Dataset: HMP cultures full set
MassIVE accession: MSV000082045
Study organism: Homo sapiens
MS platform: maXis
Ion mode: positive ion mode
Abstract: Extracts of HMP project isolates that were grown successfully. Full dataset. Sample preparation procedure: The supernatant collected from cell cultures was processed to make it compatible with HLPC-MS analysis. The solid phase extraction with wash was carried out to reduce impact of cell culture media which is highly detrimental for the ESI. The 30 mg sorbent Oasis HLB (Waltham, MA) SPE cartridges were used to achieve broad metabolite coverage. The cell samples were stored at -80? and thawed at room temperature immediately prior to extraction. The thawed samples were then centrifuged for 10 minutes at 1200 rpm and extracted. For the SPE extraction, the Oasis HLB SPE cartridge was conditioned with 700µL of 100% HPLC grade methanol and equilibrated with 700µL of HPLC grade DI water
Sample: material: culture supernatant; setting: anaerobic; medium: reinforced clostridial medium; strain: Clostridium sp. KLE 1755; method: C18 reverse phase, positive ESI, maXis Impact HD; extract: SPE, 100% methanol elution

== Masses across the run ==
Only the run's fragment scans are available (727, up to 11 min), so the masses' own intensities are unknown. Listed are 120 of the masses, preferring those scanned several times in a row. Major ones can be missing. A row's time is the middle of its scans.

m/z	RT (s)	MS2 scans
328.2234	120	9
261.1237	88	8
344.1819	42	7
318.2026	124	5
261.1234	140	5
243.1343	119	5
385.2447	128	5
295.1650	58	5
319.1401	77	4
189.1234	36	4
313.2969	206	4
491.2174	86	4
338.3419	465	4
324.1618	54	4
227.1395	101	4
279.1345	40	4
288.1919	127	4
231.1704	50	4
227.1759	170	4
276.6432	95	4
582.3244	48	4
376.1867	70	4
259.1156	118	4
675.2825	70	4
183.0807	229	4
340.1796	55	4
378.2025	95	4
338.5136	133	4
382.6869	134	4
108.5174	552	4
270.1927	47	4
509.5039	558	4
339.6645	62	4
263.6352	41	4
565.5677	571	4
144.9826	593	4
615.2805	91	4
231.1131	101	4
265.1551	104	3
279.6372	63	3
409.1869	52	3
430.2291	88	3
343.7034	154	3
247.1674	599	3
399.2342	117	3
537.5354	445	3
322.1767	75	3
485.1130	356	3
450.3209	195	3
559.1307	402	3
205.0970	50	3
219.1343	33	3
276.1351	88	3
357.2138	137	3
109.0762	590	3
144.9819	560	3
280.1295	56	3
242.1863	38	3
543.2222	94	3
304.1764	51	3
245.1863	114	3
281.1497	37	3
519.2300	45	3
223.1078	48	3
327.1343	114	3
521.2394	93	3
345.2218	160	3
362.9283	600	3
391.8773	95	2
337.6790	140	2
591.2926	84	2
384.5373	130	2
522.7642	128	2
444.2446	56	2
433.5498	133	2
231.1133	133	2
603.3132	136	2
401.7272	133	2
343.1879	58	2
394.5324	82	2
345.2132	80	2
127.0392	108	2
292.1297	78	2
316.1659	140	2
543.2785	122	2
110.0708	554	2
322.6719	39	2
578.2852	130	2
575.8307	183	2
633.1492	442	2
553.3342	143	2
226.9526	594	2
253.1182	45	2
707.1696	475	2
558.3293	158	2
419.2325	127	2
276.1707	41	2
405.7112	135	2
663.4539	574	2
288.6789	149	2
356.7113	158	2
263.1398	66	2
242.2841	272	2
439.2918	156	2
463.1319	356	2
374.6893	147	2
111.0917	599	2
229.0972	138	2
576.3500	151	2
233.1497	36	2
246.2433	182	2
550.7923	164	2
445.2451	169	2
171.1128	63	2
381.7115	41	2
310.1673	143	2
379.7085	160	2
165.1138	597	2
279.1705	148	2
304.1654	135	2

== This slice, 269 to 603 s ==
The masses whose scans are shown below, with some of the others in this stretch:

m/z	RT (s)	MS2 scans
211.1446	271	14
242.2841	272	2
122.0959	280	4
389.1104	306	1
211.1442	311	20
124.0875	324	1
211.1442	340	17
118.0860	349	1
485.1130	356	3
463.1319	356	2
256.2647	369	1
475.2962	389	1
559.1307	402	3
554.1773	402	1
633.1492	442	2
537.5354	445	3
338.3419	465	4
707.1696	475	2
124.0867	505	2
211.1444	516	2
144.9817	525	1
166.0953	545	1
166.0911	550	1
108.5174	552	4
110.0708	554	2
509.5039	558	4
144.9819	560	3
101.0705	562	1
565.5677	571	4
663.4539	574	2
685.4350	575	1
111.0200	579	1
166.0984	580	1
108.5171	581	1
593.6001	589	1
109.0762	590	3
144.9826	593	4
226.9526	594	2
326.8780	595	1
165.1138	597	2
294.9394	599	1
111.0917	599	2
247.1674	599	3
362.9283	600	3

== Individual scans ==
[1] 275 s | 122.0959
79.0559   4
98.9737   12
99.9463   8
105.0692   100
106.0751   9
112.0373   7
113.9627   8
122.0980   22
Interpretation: The ion is C8H12N+. This scan alone may not settle the call. (p = 0.97).
Annotated peaks: 105.0692 C8H9+ loss of NH3

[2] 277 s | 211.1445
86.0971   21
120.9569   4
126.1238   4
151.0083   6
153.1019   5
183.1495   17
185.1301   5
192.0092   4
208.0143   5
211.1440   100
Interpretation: The ion is C11H19N2O2+.

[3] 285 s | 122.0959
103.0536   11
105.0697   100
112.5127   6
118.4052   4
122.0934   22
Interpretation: The ion is C8H12N+. (p = 1.00). Class: Benzene and substituted derivatives.
Annotated peaks: 105.0697 C8H9+ loss of NH3

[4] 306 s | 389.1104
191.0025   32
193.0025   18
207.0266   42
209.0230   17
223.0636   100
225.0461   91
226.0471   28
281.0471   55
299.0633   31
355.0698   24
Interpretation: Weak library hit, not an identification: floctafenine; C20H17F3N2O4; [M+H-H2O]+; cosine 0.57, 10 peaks.

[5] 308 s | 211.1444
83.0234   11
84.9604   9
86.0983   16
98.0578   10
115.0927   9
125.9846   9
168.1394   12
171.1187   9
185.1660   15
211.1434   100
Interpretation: Best ion formula, uncertain: C11H19N2O2+.

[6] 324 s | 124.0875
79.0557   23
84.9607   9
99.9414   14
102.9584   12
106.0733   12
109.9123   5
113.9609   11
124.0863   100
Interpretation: Best ion formula, uncertain: C6H10N3+.

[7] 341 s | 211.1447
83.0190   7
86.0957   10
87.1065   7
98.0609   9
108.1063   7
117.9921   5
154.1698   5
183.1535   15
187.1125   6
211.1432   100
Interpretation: Best ion formula, uncertain: C11H19N2O2+.

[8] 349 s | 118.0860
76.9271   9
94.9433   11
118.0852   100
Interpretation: Best ion formula, uncertain: C5H12NO2+. This scan alone may not settle the call.

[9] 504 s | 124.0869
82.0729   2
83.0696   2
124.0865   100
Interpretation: Best ion formula, uncertain: C6H10N3+. This scan alone may not settle the call.

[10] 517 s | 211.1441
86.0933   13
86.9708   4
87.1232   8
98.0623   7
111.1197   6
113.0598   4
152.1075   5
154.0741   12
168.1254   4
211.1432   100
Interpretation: Likely formula C11H18N2O2 ([M+H]+, ion C11H19N2O2+).

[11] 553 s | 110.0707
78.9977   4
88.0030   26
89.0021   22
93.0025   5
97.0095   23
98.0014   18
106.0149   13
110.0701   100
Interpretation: Best ion formula, uncertain: C5H8N3+. This scan alone may not settle the call.

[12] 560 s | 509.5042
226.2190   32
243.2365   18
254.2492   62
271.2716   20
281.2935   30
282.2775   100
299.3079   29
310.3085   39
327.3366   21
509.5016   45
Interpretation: Likely formula C32H64N2O2 ([M+H]+, ion C32H65N2O2+). (p = 0.89). Class: Fatty Acyls.
Chance of each structure for C32H64N2O2 [M+H]+: N-[2-(tetradecanoylamino)ethyl]hexadecanamide, CCCCCCCCCCCCCCCC(=O)NCCNC(=O)CCCCCCCCCCCCC (0.50); none of these (0.50)
Annotated peaks: 509.5016 precursor; 327.3366 C20H43N2O+; 310.3085 C20H40NO+; 282.2775 C18H36NO+; 281.2935 C18H37N2+; 271.2716 C16H35N2O+; 254.2492 C16H32NO+

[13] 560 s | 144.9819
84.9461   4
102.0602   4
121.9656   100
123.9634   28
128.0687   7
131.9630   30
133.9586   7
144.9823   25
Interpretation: Reads as inorganic or metal-containing ion. (p = 0.80)

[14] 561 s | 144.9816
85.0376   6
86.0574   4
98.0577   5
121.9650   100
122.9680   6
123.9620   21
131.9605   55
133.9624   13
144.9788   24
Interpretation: Reads as inorganic or metal-containing ion. (p = 0.80)

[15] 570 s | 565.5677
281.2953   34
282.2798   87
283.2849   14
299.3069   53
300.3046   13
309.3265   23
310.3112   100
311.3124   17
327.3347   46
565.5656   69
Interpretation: [M+H]+ of C36H72N2O2; probably N-[2-(hexadecanoylamino)ethyl]octadecanamide, CCCCCCCCCCCCCCCCCC(=O)NCCNC(=O)CCCCCCCCCCCCCCC or a near isomer. (p = 0.72).
Annotated peaks: 565.5656 precursor; 327.3347 C20H43N2O+; 310.3112 C20H40NO+; 309.3265 C20H41N2+; 299.3069 C18H39N2O+; 282.2798 C18H36NO+; 281.2953 C18H37N2+

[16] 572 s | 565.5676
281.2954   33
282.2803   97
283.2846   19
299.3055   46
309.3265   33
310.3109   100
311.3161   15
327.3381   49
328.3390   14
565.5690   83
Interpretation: [M+H]+ of C36H72N2O2; probably N-[2-(hexadecanoylamino)ethyl]octadecanamide, CCCCCCCCCCCCCCCCCC(=O)NCCNC(=O)CCCCCCCCCCCCCCC or a near isomer. (p = 0.73). Class: Fatty Acyls.
Annotated peaks: 565.5690 precursor; 327.3381 C20H43N2O+; 310.3109 C20H40NO+; 309.3265 C20H41N2+; 299.3055 C18H39N2O+; 282.2803 C18H36NO+; 281.2954 C18H37N2+

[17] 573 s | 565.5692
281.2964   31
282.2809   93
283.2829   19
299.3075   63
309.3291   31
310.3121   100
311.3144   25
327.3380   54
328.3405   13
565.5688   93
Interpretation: The ion is C36H73N2O2+. This scan alone may not settle the call.

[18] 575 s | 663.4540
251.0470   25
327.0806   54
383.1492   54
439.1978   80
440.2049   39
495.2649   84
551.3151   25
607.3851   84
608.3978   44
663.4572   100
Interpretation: Likely formula C42H63O4P ([M+H]+, ion C42H64O4P+).

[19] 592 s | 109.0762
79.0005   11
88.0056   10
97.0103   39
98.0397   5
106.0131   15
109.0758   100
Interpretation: Likely formula C6H8N2 ([M+H]+, ion C6H9N2+).

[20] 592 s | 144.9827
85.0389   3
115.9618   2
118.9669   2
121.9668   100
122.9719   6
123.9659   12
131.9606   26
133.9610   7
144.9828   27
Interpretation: Reads as inorganic or metal-containing ion. (p = 0.80)

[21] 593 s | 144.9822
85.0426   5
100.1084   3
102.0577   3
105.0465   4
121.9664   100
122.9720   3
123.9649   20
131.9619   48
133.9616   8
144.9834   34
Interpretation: Reads as inorganic or metal-containing ion. (p = 0.80)

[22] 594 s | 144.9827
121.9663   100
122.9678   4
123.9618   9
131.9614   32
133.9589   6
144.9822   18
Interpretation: Best ion formula, uncertain: C5H2N2NaS+. This scan alone may not settle the call. Much of the strong signal is not assigned to this ion.

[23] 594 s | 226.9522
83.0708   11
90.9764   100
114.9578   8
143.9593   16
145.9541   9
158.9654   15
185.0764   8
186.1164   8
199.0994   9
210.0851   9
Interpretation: Reads as salt cluster ion. (p = 0.97)

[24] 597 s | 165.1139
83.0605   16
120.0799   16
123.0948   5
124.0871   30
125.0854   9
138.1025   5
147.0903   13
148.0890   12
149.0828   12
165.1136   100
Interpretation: The ion is C8H13N4+. This scan alone may not settle the call.

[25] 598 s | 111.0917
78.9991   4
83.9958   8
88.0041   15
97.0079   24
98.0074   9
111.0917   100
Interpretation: Best ion formula, uncertain: C6H11N2+.

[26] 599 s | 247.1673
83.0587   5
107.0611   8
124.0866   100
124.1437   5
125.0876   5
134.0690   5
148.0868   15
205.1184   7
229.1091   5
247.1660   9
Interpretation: Best ion formula, uncertain: C12H19N6+. (p = 0.74).
Annotated peaks: 247.1660 precursor; 205.1184 C9H13N6+ loss of C3H6; 148.0868 C8H10N3+ loss of C4H9N3; 124.0866 C6H10N3+; 107.0611 C6H7N2+

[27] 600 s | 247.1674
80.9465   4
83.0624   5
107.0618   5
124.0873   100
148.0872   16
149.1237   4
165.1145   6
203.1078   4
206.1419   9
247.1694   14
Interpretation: Best ion formula, uncertain: C12H19N6+. This scan alone may not settle the call. (p = 0.89).
Annotated peaks: 148.0872 C8H10N3+ loss of C4H9N3; 124.0873 C6H10N3+

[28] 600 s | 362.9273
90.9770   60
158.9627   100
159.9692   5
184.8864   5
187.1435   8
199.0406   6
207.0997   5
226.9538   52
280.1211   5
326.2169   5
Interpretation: Reads as salt cluster ion. (p = 0.80)

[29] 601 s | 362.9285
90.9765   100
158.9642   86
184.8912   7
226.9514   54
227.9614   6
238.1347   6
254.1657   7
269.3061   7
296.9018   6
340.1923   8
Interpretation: Reads as salt cluster ion. (p = 0.80)

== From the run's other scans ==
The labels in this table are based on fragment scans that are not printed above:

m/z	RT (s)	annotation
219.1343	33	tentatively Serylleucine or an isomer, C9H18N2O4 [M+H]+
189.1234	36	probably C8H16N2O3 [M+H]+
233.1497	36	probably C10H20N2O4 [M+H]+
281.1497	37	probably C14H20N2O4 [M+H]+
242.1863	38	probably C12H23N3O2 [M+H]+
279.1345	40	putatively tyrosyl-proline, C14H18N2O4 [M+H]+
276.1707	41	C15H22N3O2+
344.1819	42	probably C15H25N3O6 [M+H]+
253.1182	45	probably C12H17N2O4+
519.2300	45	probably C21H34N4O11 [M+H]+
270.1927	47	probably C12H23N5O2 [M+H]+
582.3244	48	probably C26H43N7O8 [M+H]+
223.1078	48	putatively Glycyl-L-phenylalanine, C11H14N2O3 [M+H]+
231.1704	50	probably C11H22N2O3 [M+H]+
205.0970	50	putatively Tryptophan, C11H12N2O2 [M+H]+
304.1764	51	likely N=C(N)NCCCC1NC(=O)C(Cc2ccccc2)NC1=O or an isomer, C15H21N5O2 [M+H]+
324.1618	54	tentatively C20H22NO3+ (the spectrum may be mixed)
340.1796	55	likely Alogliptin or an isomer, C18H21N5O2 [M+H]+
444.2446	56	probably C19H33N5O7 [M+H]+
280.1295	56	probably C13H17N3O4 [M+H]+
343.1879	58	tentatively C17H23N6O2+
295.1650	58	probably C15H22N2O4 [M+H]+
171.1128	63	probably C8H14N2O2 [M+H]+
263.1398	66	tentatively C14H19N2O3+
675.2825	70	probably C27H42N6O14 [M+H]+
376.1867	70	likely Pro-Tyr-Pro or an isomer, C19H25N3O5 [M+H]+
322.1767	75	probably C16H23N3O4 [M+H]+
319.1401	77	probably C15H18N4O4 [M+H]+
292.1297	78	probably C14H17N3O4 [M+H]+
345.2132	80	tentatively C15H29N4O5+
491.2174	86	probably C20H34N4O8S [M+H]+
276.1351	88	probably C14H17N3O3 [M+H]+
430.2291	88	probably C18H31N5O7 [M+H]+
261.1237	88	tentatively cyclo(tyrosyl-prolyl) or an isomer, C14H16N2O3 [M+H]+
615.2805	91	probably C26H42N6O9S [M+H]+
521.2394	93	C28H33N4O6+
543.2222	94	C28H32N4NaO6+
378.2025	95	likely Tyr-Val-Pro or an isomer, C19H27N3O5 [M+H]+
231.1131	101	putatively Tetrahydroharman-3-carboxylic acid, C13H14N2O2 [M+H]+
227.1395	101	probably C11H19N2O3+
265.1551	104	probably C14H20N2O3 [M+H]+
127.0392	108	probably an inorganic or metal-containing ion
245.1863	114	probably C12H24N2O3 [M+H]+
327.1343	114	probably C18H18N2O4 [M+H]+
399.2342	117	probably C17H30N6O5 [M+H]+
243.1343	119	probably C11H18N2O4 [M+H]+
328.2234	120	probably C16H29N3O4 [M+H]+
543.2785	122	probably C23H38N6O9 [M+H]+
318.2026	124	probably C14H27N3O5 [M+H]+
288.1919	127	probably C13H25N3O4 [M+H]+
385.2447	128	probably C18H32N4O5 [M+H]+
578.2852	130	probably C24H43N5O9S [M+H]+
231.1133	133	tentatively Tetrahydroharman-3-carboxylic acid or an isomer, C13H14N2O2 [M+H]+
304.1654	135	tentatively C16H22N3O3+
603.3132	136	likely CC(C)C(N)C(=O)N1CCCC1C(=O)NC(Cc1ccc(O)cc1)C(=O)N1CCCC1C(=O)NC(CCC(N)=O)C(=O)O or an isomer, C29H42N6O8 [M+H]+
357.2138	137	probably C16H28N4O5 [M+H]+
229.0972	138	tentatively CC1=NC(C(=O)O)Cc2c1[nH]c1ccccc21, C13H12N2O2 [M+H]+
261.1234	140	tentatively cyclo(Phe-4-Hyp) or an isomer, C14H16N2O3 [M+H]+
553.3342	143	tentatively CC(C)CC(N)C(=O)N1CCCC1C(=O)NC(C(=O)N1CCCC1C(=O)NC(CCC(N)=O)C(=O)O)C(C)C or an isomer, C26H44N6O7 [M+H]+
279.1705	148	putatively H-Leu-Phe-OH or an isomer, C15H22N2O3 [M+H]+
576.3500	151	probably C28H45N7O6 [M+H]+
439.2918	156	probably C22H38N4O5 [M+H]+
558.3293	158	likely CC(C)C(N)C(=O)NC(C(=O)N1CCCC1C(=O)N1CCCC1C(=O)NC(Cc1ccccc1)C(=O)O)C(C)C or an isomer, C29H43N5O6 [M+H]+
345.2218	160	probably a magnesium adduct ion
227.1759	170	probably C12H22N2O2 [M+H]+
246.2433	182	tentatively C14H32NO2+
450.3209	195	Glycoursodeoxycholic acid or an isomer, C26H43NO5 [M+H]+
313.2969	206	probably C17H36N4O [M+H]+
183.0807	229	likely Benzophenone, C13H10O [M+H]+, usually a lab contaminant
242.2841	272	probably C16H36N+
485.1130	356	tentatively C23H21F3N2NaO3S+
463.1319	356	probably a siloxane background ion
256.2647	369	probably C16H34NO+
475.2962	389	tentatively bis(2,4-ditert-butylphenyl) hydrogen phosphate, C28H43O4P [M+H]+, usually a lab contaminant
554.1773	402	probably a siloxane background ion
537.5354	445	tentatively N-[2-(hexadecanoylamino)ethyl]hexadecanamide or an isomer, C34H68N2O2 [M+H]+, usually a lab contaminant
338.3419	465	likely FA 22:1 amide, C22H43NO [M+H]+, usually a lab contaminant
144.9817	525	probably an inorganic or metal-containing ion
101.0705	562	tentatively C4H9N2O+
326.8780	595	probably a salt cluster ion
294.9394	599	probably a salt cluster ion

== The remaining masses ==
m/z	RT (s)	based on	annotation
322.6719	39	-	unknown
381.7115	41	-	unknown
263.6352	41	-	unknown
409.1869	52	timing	probably [2M+H]+ of the molecule that gives 205.0970 (putatively Tryptophan)
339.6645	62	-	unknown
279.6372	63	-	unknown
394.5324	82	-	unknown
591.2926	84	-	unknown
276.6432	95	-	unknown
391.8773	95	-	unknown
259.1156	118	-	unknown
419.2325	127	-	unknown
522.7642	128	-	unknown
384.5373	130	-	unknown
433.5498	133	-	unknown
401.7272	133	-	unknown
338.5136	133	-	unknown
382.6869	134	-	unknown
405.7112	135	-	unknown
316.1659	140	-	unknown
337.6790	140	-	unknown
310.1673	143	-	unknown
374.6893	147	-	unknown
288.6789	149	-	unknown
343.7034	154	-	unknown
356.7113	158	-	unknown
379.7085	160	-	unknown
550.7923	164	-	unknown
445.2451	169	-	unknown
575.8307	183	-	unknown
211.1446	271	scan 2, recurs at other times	probably C11H19N2O2+ (perhaps background, or a peak's tail)
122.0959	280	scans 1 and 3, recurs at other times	probably C8H12N+ (perhaps background, or a peak's tail)
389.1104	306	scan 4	unknown
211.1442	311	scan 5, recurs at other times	tentatively C11H19N2O2+ (perhaps background, or a peak's tail)
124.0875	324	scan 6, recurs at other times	tentatively C6H10N3+ (perhaps background, or a peak's tail)
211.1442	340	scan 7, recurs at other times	tentatively C11H19N2O2+ (perhaps background, or a peak's tail)
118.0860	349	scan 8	tentatively C5H12NO2+
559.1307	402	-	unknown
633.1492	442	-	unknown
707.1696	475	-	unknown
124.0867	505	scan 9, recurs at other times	tentatively C6H10N3+ (perhaps background, or a peak's tail)
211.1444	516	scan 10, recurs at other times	probably C11H18N2O2 [M+H]+ (perhaps background, or a peak's tail)
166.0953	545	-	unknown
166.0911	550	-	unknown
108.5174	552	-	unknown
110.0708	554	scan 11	tentatively C5H8N3+
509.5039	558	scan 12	probably C32H64N2O2 [M+H]+
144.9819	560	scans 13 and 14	probably an inorganic or metal-containing ion
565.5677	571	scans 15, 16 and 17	likely N-[2-(hexadecanoylamino)ethyl]octadecanamide or an isomer, C36H72N2O2 [M+H]+, usually a lab contaminant
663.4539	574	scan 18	probably C42H63O4P [M+H]+
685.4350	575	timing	probably [M+Na]+ of the molecule that gives 663.4539 (C42H63O4P)
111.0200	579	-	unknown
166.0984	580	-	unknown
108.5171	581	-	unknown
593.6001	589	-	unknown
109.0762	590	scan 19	probably C6H8N2 [M+H]+
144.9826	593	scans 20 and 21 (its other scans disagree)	probably an inorganic or metal-containing ion
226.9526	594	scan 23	probably a salt cluster ion
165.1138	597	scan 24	probably C8H13N4+
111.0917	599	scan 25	tentatively C6H11N2+
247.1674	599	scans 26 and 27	tentatively C12H19N6+
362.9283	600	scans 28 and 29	probably a salt cluster ion

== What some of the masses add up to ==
- At 50 s, 2 masses probably come from one molecule, putatively Tryptophan (C11H12N2O2): 205.0970 [M+H]+ and 409.1869 [2M+H]+.
- At 574 s, 2 masses probably come from one molecule, C42H63O4P: 663.4539 [M+H]+ and 685.4350 [M+Na]+.